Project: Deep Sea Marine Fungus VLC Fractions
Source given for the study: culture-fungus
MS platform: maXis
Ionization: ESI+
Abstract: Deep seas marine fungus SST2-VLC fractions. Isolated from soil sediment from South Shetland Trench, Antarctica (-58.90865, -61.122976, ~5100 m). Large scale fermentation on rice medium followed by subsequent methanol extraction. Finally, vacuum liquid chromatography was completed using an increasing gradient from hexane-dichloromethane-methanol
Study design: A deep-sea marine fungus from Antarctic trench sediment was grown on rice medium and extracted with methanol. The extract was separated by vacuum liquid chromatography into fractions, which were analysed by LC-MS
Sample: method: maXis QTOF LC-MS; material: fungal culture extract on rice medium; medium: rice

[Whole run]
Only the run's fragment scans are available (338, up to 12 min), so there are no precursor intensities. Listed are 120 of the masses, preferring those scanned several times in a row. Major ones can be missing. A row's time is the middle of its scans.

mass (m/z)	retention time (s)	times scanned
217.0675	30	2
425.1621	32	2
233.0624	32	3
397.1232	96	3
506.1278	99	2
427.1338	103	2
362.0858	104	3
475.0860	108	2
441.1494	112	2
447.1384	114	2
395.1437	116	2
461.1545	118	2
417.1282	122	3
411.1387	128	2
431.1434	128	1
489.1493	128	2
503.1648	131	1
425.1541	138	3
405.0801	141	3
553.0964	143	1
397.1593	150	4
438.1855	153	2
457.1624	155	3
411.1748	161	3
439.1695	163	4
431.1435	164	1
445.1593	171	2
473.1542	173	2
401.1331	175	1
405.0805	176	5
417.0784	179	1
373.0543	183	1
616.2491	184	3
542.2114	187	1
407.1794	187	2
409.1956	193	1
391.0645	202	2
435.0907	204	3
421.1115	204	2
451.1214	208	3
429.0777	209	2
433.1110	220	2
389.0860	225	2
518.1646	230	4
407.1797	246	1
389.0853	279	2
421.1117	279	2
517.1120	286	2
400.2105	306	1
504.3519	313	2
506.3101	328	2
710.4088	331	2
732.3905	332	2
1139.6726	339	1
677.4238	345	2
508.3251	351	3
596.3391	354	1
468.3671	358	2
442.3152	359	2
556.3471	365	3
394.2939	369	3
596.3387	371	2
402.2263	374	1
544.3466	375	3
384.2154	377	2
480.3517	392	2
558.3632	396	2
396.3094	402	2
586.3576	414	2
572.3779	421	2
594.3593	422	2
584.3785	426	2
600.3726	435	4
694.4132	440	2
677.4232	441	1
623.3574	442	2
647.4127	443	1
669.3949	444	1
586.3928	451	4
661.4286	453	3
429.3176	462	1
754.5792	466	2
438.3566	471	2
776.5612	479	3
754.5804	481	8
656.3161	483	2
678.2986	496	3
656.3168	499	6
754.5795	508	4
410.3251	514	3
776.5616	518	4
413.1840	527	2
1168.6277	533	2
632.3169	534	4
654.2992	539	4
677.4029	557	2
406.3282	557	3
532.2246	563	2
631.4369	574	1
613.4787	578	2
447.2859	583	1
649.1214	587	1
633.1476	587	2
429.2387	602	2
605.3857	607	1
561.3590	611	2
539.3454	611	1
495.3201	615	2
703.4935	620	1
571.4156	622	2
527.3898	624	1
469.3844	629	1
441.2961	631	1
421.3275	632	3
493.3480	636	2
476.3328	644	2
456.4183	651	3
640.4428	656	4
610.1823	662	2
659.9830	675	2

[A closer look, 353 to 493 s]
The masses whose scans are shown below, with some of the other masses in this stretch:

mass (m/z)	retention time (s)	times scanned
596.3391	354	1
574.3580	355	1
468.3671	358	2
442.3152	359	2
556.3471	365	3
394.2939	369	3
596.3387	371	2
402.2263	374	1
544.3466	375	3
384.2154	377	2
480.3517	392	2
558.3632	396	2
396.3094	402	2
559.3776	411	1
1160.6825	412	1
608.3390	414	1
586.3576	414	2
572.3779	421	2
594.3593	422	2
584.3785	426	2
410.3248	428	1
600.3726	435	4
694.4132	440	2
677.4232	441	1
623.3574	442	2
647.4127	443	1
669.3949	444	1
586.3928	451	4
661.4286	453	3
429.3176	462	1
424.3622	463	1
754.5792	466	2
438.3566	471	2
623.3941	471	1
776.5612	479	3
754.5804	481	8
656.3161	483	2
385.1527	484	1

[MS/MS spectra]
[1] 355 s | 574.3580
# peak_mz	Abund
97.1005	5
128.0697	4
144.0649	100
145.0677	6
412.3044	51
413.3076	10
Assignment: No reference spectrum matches. Formula: undetermined. Mass differences fit C6H10O5 to 412.3044. Fragments with one fitting formula: 144.0649 C6H10NO3+.

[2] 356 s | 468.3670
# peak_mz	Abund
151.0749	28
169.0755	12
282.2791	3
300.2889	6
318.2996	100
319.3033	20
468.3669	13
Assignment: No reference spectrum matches. Ranked ion formulas (unconfirmed): C27H50NO5+, score 0.70. Under C27H50NO5+: fragments: 318.2996 C18H40NO3+, 300.2889 C18H38NO2+, 151.0749 C9H11O2+.

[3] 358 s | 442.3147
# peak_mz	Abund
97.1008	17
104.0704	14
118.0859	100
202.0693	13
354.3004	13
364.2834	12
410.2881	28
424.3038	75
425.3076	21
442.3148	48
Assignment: Composition C24H44NO6+; not identified further. (p = 0.97).
Peaks: m/z 442.3148 precursor; m/z 424.3038 C24H42NO5+ (loss of H2O); m/z 410.2881 C23H40NO5+ (loss of CH4O); m/z 364.2834 C22H38NO3+ (loss of C2H6O3); m/z 118.0859 C5H12NO2+; m/z 104.0704 C4H10NO2+; m/z 97.1008 C7H13+

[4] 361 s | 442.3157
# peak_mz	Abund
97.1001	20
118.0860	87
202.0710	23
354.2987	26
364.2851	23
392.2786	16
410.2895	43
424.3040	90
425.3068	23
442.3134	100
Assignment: Composition C24H44NO6+; not identified further. (p = 0.97).
Peaks: m/z 442.3134 precursor; m/z 424.3040 C24H42NO5+ (loss of H2O); m/z 410.2895 C23H40NO5+ (loss of CH4O); m/z 392.2786 C23H38NO4+; m/z 354.2987 C21H40NO3+ (loss of C3H4O3); m/z 202.0710 C8H12NO5+; m/z 118.0860 C5H12NO2+; m/z 97.1001 C7H13+

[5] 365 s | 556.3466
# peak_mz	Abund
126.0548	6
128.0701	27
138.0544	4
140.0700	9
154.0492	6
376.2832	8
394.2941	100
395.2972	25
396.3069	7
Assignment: Ion formula probably C29H50NO9+. (p = 0.65).
Peaks: m/z 394.2941 C23H40NO4+ (loss of C6H10O5); m/z 376.2832 C23H38NO3+ (loss of C6H12O6); m/z 154.0492 C7H8NO3+; m/z 140.0700 C7H10NO2+; m/z 138.0544 C7H8NO2+; m/z 128.0701 C6H10NO2+; m/z 126.0548 C6H8NO2+

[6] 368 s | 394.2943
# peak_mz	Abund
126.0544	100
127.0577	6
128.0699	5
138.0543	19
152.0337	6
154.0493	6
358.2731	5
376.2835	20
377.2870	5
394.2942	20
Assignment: Composition C23H40NO4+; not identified further. (p = 0.99).
Peaks: m/z 394.2942 precursor; m/z 376.2835 C23H38NO3+ (loss of H2O); m/z 358.2731 C23H36NO2+ (loss of 2 H2O); m/z 154.0493 C7H8NO3+; m/z 152.0337 C7H6NO3+; m/z 138.0543 C7H8NO2+; m/z 128.0699 C6H10NO2+; m/z 126.0544 C6H8NO2+

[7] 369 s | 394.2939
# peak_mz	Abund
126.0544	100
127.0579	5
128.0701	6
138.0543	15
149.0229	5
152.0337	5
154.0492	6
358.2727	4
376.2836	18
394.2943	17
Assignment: Composition C23H40NO4+; not identified further. (p = 0.99).
Peaks: m/z 394.2943 precursor; m/z 376.2836 C23H38NO3+ (loss of H2O); m/z 358.2727 C23H36NO2+ (loss of 2 H2O); m/z 154.0492 C7H8NO3+; m/z 152.0337 C7H6NO3+; m/z 149.0229 C8H5O3+; m/z 138.0543 C7H8NO2+; m/z 128.0701 C6H10NO2+; m/z 126.0544 C6H8NO2+

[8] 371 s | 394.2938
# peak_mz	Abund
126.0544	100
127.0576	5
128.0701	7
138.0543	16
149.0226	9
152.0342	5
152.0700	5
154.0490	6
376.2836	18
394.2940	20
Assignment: Composition C23H40NO4+; not identified further. (p = 0.99).
Peaks: m/z 394.2940 precursor; m/z 376.2836 C23H38NO3+ (loss of H2O); m/z 154.0490 C7H8NO3+; m/z 152.0700 C8H10NO2+; m/z 152.0342 C7H6NO3+; m/z 149.0226 C8H5O3+; m/z 138.0543 C7H8NO2+; m/z 128.0701 C6H10NO2+; m/z 126.0544 C6H8NO2+

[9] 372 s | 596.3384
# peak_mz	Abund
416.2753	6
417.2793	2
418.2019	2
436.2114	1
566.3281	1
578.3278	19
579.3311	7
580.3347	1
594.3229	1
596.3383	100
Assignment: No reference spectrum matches. Formula: undetermined. Mass differences fit H2O to 578.3278, C6H12O6 to 416.2753.

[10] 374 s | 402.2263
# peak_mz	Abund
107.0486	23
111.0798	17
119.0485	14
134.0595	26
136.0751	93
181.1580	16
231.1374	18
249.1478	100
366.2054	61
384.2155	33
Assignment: Composition C23H32NO5+; not identified further. (p = 1.00).
Peaks: m/z 384.2155 C23H30NO4+ (loss of H2O); m/z 366.2054 C23H28NO3+ (loss of 2 H2O); m/z 249.1478 C15H21O3+ (loss of C8H11NO2); m/z 231.1374 C15H19O2+ (loss of C8H13NO3); m/z 181.1580 C12H21O+; m/z 136.0751 C8H10NO+; m/z 134.0595 C8H8NO+; m/z 119.0485 C8H7O+; m/z 111.0798 C7H11O+; m/z 107.0486 C7H7O+

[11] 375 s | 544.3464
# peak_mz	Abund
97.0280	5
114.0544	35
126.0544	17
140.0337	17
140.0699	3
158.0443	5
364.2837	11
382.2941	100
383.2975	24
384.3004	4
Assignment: Ion C28H50NO9+, likely [M+H]+ of C28H49NO9; structure open. (p = 0.95).
Peaks: m/z 382.2941 C22H40NO4+ (loss of C6H10O5); m/z 364.2837 C22H38NO3+ (loss of C6H12O6); m/z 158.0443 C6H8NO4+; m/z 140.0337 C6H6NO3+; m/z 126.0544 C6H8NO2+; m/z 114.0544 C5H8NO2+; m/z 97.0280 C5H5O2+

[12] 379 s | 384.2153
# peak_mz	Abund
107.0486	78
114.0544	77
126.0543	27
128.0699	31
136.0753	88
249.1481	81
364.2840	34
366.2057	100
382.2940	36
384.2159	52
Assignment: Composition C23H30NO4+; not identified further. (p = 0.99).
Ranked candidates: CCC=C(C)CC(C)CC(C)C(O)=C1C(=O)NC(C(O)c2ccc(O)cc2)C1=O as [M+H-H2O]+ (0.13); CCC=C(C)CC(C)CC(C)C(O)=C1C(=O)NC(=Cc2ccc(O)cc2)C1=O as [M+H]+ (in silico) (0.03); other (0.84)
Peaks: m/z 384.2159 precursor; m/z 366.2057 C23H28NO3+ (loss of H2O); m/z 249.1481 C15H21O3+ (loss of C8H9NO); m/z 136.0753 C8H10NO+; m/z 128.0699 C6H10NO2+; m/z 126.0543 C6H8NO2+; m/z 114.0544 C5H8NO2+; m/z 107.0486 C7H7O+

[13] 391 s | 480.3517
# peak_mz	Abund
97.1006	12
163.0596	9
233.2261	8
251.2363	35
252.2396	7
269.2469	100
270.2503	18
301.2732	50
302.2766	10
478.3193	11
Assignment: Ion C24H50NO8+, likely [M+NH4]+ of C24H46O8; structure open. (p = 0.82).
Peaks: m/z 301.2732 C18H37O3+ (loss of C6H13NO5); m/z 269.2469 C17H33O2+; m/z 251.2363 C17H31O+; m/z 233.2261 C17H29+; m/z 163.0596 C6H11O5+; m/z 97.1006 C7H13+

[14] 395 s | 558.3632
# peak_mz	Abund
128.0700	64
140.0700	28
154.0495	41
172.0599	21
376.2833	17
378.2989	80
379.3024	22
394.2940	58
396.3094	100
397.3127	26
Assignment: Ion C29H52NO9+, likely [M+H]+ of C29H51NO9; structure open. (p = 0.96).
Peaks: m/z 396.3094 C23H42NO4+ (loss of C6H10O5); m/z 394.2940 C23H40NO4+ (loss of C6H12O5); m/z 378.2989 C23H40NO3+ (loss of C6H12O6); m/z 376.2833 C23H38NO3+ (loss of C6H14O6); m/z 172.0599 C7H10NO4+; m/z 154.0495 C7H8NO3+; m/z 140.0700 C7H10NO2+; m/z 128.0700 C6H10NO2+

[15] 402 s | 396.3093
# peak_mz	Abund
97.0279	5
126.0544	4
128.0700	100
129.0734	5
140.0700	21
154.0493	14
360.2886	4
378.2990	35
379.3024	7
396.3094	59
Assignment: Composition C23H42NO4+; not identified further. (p = 1.00).
Peaks: m/z 396.3094 precursor; m/z 378.2990 C23H40NO3+ (loss of H2O); m/z 360.2886 C23H38NO2+ (loss of 2 H2O); m/z 154.0493 C7H8NO3+; m/z 140.0700 C7H10NO2+; m/z 128.0700 C6H10NO2+; m/z 97.0279 C5H5O2+

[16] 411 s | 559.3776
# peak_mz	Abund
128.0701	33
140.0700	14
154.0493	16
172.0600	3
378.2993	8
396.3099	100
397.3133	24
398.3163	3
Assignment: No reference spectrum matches. Formula: undetermined. Fragments with one fitting formula: 154.0493 C7H8NO3+, 140.0700 C7H10NO2+, 128.0701 C6H10NO2+.

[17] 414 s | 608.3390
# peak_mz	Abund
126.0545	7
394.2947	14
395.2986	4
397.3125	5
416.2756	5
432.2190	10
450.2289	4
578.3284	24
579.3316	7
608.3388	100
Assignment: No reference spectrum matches. Formula: undetermined. Mass differences fit CH2O to 578.3284. Fragments with one fitting formula: 126.0545 C6H8NO2+.

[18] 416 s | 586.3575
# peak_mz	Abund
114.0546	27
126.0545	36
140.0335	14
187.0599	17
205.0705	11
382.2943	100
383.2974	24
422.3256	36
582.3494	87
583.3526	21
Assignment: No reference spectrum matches. Formula: undetermined. Fragments with one fitting formula: 140.0335 C6H6NO3+, 126.0545 C6H8NO2+, 114.0546 C5H8NO2+.

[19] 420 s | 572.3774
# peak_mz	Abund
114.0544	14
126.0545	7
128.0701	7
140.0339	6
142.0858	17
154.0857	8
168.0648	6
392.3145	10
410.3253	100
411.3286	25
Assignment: Ion C30H54NO9+, likely [M+H]+ of C30H53NO9; structure open. (p = 0.87).
Peaks: m/z 410.3253 C24H44NO4+ (loss of C6H10O5); m/z 392.3145 C24H42NO3+ (loss of C6H12O6); m/z 168.0648 C8H10NO3+; m/z 154.0857 C8H12NO2+; m/z 142.0858 C7H12NO2+; m/z 140.0339 C6H6NO3+; m/z 128.0701 C6H10NO2+; m/z 126.0545 C6H8NO2+; m/z 114.0544 C5H8NO2+

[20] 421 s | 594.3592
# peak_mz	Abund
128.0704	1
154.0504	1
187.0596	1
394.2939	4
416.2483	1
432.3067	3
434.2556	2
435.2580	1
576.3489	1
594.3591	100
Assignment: Elutes with scan 19, and the two masses fit one molecule, C30H53NO9, as [M+H]+ there and [M+Na]+ here. The ion is then C30H53NNaO9+.
Peaks: m/z 594.3591 precursor; m/z 576.3489 C30H51NNaO8+ (loss of H2O); m/z 432.3067 C24H43NNaO4+ (loss of C6H10O5); m/z 394.2939 C23H40NO4+; m/z 187.0596 C8H11O5+; m/z 128.0704 C6H10NO2+

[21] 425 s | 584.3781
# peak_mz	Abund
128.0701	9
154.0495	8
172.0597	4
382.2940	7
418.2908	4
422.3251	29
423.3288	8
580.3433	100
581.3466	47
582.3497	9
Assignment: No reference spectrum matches. Formula: undetermined. Mass differences fit C6H10O5 to 422.3251. Fragments with one fitting formula: 154.0495 C7H8NO3+, 128.0701 C6H10NO2+.

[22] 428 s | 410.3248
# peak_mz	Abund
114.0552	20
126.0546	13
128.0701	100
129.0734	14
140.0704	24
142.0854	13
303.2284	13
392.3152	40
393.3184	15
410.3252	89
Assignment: Composition C24H44NO4+; not identified further. (p = 0.98).
Peaks: m/z 410.3252 precursor; m/z 392.3152 C24H42NO3+ (loss of H2O); m/z 142.0854 C7H12NO2+; m/z 140.0704 C7H10NO2+; m/z 128.0701 C6H10NO2+; m/z 126.0546 C6H8NO2+; m/z 114.0552 C5H8NO2+

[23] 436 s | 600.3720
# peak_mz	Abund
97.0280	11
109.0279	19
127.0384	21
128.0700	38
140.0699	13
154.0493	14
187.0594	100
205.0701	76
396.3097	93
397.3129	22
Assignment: Ion C31H54NO10+, likely [M+H]+ of C31H53NO10; structure open. (p = 0.99).
Ranked candidates for C31H53NO10 [M+H]+: epicoccamide C, CC(=O)OCC1OC(OCCCCCCCCCCCCCCC(C)C(O)=C2C(=O)C(C)N(C)C2=O)C(O)C(O)C1O (0.14); Epicoccamide B, CC(=O)OC1C(O)C(CO)OC(OCCCCCCCCCCCCCCC(C)C(O)=C2C(=O)C(C)N(C)C2=O)C1O (0.09); other (0.77)
Peaks: m/z 396.3097 C23H42NO4+; m/z 205.0701 C8H13O6+; m/z 187.0594 C8H11O5+; m/z 154.0493 C7H8NO3+; m/z 140.0699 C7H10NO2+; m/z 128.0700 C6H10NO2+; m/z 127.0384 C6H7O3+; m/z 109.0279 C6H5O2+; m/z 97.0280 C5H5O2+

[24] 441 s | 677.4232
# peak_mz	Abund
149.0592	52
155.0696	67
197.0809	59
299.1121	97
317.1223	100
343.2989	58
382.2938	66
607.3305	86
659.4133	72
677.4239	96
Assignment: Tentatively CCC(C)C(O)C(C)C=C(C)C=CCC(C)C(O)C(C)C=C(C)C=CC(O)C(C)(C)c1cc(O)c(C2OC(CO)CC(O)C2O)c(=O)o1 or a related isomer (C38H60O10, [M+H]+). (p = 0.50).
Peaks: m/z 677.4239 precursor; m/z 659.4133 C38H59O9+ (loss of H2O); m/z 343.2989 C24H39O+; m/z 317.1223 C14H21O8+; m/z 299.1121 C14H19O7+; m/z 197.0809 C10H13O4+; m/z 155.0696 C8H11O3+; m/z 149.0592 C9H9O2+

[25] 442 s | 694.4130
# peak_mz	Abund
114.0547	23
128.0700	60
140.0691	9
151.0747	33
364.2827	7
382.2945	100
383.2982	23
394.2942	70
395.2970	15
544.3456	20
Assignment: Ion C37H60NO11+, likely [M+H]+ of C37H59NO11; structure open. (p = 0.84).
Peaks: m/z 544.3456 C28H50NO9+ (loss of C9H10O2); m/z 394.2942 C23H40NO4+; m/z 382.2945 C22H40NO4+; m/z 364.2827 C22H38NO3+; m/z 151.0747 C9H11O2+; m/z 128.0700 C6H10NO2+; m/z 114.0547 C5H8NO2+

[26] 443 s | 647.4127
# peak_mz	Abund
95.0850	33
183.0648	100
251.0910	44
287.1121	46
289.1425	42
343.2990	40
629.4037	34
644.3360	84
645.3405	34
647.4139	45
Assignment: Ion C37H59O9+, likely [M+H]+ of C37H58O9; structure open. (p = 0.86).
Peaks: m/z 647.4139 precursor; m/z 629.4037 C37H57O8+ (loss of H2O); m/z 343.2990 C24H39O+; m/z 289.1425 C17H21O4+; m/z 287.1121 C13H19O7+; m/z 251.0910 C13H15O5+; m/z 183.0648 C9H11O4+; m/z 95.0850 C7H11+

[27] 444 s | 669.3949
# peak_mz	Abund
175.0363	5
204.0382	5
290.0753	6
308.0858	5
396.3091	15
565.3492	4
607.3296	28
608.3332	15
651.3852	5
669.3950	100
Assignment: Comes out with scan 26, and together they fit one molecule, C37H58O9, as [M+H]+ there and [M+Na]+ here. So this ion is probably C37H58NaO9+.

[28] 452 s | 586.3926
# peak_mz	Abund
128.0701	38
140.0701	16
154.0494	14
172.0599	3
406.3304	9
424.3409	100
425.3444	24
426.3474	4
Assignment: Ion C31H56NO9+, likely [M+H]+ of C31H55NO9; structure open. (p = 0.98). Class: Fatty Acyls.
Ranked candidates for C31H55NO9 [M+H]+: epicoccamide D, CC(CCCCCCCCCCCCCCCCOC1OC(CO)C(O)C(O)C1O)C(O)=C1C(=O)C(C)N(C)C1=O (0.41); other (0.59)
Peaks: m/z 424.3409 C25H46NO4+ (loss of C6H10O5); m/z 406.3304 C25H44NO3+ (loss of C6H12O6); m/z 154.0494 C7H8NO3+; m/z 140.0701 C7H10NO2+; m/z 128.0701 C6H10NO2+

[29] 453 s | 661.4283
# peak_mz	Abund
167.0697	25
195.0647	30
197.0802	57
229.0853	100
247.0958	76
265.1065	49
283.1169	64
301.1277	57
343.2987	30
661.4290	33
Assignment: Ion C38H61O9+, likely [M+H]+ of C38H60O9; structure open. (p = 0.98).
Peaks: m/z 661.4290 precursor; m/z 343.2987 C24H39O+; m/z 301.1277 C14H21O7+; m/z 283.1169 C14H19O6+; m/z 265.1065 C14H17O5+; m/z 247.0958 C14H15O4+; m/z 229.0853 C14H13O3+; m/z 197.0802 C10H13O4+; m/z 195.0647 C10H11O4+; m/z 167.0697 C9H11O3+

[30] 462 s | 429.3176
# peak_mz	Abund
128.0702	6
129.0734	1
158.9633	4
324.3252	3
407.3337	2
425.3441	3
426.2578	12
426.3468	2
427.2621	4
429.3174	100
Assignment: Ion formula probably C22H46NaO6+. This ion alone may not settle the call.

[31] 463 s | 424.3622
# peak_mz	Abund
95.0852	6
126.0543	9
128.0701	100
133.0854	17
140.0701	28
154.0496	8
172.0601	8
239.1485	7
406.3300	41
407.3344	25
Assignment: Composition C22H50NO6+; not identified further. (p = 0.97).
Peaks: m/z 407.3344 C22H47O6+ (loss of NH3); m/z 239.1485 C10H23O6+ (loss of C12H27N); m/z 95.0852 C7H11+

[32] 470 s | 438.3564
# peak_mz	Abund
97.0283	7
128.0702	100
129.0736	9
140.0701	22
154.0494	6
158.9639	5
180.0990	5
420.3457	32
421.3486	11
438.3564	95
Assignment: Ion C26H48NO4+, likely [M+H]+ of C26H47NO4; structure open. (p = 0.96).
Peaks: m/z 438.3564 precursor; m/z 420.3457 C26H46NO3+ (loss of H2O); m/z 154.0494 C7H8NO3+; m/z 140.0701 C7H10NO2+; m/z 128.0702 C6H10NO2+; m/z 97.0283 C5H5O2+

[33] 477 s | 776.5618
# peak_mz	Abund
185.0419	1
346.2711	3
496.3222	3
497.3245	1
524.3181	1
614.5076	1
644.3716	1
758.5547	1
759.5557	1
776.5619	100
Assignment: Ion formula probably C43H79NNaO9+. (p = 0.51).
Peaks: m/z 776.5619 precursor; m/z 524.3181 C26H47NNaO8+; m/z 496.3222 C25H47NNaO7+; m/z 346.2711 C20H37NNaO2+; m/z 185.0419 C6H10NaO5+

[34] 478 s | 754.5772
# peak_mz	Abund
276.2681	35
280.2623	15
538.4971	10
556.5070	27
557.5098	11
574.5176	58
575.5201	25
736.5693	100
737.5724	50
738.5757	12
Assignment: Ion C43H80NO9+, likely [M+H]+ of C43H79NO9; structure open. (p = 1.00).
Peaks: m/z 736.5693 C43H78NO8+ (loss of H2O); m/z 574.5176 C37H68NO3+ (loss of C6H12O6); m/z 556.5070 C37H66NO2+ (loss of C6H14O7); m/z 280.2623 C18H34NO+; m/z 276.2681 C19H34N+

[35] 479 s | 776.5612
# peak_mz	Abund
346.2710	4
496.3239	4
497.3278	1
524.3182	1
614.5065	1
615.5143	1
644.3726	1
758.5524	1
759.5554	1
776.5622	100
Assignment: Comes out with scan 34, and together they fit one molecule, C43H79NO9, as [M+H]+ there and [M+Na]+ here. The ion is then C43H79NNaO9+.
Peaks: m/z 776.5622 precursor; m/z 758.5524 C43H77NNaO8+ (loss of H2O); m/z 346.2710 C20H37NNaO2+

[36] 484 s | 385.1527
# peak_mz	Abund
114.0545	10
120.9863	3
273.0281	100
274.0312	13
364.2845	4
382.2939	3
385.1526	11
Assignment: [M+Na]+ of C20H27O4P, probably 2-Ethylhexyl diphenyl phosphate, CCCCC(CC)COP(=O)(Oc1ccccc1)Oc1ccccc1. A better scan would help confirm this. (p = 0.80).
Ranked candidates for C20H27O4P [M+Na]+: 2-Ethylhexyl diphenyl phosphate, CCCCC(CC)COP(=O)(Oc1ccccc1)Oc1ccccc1 (0.80); other (0.20)
Peaks: m/z 385.1526 precursor; m/z 273.0281 C12H11NaO4P+ (loss of C8H16)

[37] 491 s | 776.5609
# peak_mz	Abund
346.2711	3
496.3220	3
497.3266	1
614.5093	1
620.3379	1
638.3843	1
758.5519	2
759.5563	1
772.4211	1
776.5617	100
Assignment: This mass peaks at the same time as that of scan 34, and together they fit one molecule, C43H79NO9, as [M+H]+ there and [M+Na]+ here. So this ion is probably C43H79NNaO9+.
Peaks: m/z 776.5617 precursor; m/z 758.5519 C43H77NNaO8+ (loss of H2O); m/z 614.5093 C37H69NNaO4+ (loss of C6H10O5); m/z 496.3220 C25H47NNaO7+; m/z 346.2711 C20H37NNaO2+

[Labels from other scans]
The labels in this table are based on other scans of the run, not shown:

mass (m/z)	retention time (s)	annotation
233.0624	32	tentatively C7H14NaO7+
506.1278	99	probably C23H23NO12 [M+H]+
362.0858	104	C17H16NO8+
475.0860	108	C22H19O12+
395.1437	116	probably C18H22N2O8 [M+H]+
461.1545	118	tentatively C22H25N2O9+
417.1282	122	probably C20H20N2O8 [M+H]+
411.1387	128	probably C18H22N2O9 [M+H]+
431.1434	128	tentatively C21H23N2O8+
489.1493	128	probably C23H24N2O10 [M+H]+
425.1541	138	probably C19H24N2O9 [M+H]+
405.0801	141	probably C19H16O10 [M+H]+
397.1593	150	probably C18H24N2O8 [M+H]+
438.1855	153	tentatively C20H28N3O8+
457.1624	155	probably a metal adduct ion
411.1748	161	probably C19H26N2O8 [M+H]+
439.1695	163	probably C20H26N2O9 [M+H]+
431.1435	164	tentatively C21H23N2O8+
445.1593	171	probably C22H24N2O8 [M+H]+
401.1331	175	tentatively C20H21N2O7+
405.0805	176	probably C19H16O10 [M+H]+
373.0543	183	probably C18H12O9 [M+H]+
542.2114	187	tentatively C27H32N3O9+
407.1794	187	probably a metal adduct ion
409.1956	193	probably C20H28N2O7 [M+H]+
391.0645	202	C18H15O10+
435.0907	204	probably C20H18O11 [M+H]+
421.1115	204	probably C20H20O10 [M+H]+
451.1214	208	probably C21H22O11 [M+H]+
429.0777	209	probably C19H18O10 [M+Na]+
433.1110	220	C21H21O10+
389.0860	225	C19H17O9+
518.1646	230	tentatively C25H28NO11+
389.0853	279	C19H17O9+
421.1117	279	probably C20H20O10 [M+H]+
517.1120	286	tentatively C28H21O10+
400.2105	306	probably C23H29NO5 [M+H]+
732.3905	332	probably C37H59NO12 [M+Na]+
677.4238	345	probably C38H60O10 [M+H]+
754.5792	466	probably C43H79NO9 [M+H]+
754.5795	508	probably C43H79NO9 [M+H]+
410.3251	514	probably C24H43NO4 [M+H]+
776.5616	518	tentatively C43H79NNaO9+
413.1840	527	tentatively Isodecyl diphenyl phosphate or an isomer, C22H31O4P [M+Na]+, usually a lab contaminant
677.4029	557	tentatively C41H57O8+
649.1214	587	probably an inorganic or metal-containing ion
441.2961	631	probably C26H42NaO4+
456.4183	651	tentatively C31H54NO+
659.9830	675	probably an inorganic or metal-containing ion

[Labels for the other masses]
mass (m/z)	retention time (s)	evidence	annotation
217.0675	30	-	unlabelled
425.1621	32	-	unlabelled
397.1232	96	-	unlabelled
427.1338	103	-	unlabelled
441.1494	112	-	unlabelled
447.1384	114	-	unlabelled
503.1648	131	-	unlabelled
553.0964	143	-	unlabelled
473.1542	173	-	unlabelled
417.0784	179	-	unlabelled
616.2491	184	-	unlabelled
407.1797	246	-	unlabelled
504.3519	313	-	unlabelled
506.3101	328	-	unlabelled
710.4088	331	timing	probably [M+H]+ of the molecule that gives 732.3905 (C37H59NO12)
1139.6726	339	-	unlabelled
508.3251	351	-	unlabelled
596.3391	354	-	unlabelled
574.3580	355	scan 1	unlabelled
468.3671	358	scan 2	unlabelled
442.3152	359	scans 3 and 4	C24H44NO6+
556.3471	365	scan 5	tentatively C29H50NO9+
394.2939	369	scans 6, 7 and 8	C23H40NO4+
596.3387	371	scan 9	unlabelled
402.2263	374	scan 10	C23H32NO5+
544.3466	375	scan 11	probably C28H49NO9 [M+H]+
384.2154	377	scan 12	C23H30NO4+
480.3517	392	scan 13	probably C24H46O8 [M+NH4]+
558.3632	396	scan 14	probably C29H51NO9 [M+H]+
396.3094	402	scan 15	C23H42NO4+
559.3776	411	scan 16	unlabelled
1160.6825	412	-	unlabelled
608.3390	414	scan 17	unlabelled
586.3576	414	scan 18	unlabelled
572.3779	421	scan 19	probably C30H53NO9 [M+H]+
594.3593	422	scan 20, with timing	probably [M+Na]+ of the molecule that gives 572.3779 (C30H53NO9)
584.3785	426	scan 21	unlabelled
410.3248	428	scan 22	C24H44NO4+
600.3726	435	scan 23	probably C31H53NO10 [M+H]+
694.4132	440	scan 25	probably C37H59NO11 [M+H]+
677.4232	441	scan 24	tentatively CCC(C)C(O)C(C)C=C(C)C=CCC(C)C(O)C(C)C=C(C)C=CC(O)C(C)(C)c1cc(O)c(C2OC(CO)CC(O)C2O)c(=O)o1 or an isomer, C38H60O10 [M+H]+
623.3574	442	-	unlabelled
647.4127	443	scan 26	probably C37H58O9 [M+H]+
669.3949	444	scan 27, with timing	probably [M+Na]+ of the molecule that gives 647.4127 (C37H58O9)
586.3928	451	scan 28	probably C31H55NO9 [M+H]+
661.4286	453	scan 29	probably C38H60O9 [M+H]+
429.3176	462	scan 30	tentatively C22H46NaO6+
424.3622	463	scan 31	C22H50NO6+
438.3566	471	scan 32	probably C26H47NO4 [M+H]+
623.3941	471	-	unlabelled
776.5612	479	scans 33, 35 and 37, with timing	probably [M+Na]+ of the molecule that gives 754.5804 (C43H79NO9)
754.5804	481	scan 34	probably C43H79NO9 [M+H]+
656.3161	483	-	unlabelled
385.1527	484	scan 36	likely 2-Ethylhexyl diphenyl phosphate, C20H27O4P [M+Na]+, usually a lab contaminant
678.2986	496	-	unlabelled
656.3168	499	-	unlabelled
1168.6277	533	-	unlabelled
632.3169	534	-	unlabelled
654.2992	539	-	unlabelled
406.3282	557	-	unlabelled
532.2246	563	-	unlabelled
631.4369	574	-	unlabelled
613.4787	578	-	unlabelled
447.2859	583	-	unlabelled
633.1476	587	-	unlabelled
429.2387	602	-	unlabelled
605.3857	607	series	probably an ethoxylated polymer, one of a series with steps of C2H4O
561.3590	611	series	probably an ethoxylated polymer, one of a series with steps of C2H4O
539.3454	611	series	probably an ethoxylated polymer, one of a series with steps of C2H4O
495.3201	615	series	probably an ethoxylated polymer, one of a series with steps of C2H4O
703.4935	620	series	probably an ethoxylated polymer, one of a series with steps of C2H4O
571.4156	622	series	probably an ethoxylated polymer, one of a series with steps of C2H4O
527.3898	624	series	probably an ethoxylated polymer, one of a series with steps of C2H4O
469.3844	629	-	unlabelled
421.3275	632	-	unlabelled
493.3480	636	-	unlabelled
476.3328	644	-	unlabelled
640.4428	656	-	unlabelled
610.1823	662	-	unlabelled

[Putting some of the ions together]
- At 332 s, 2 masses probably come from one molecule, C37H59NO12: 732.3905 [M+Na]+ and 710.4088 [M+H]+.
- At 421 s, 2 masses probably come from one molecule, C30H53NO9: 572.3779 [M+H]+ and 594.3593 [M+Na]+.
- At 443 s, 2 masses probably come from one molecule, C37H58O9: 647.4127 [M+H]+ and 669.3949 [M+Na]+.
- At 481 s, 2 masses probably come from one molecule, C43H79NO9: 754.5804 [M+H]+ and 776.5612 [M+Na]+.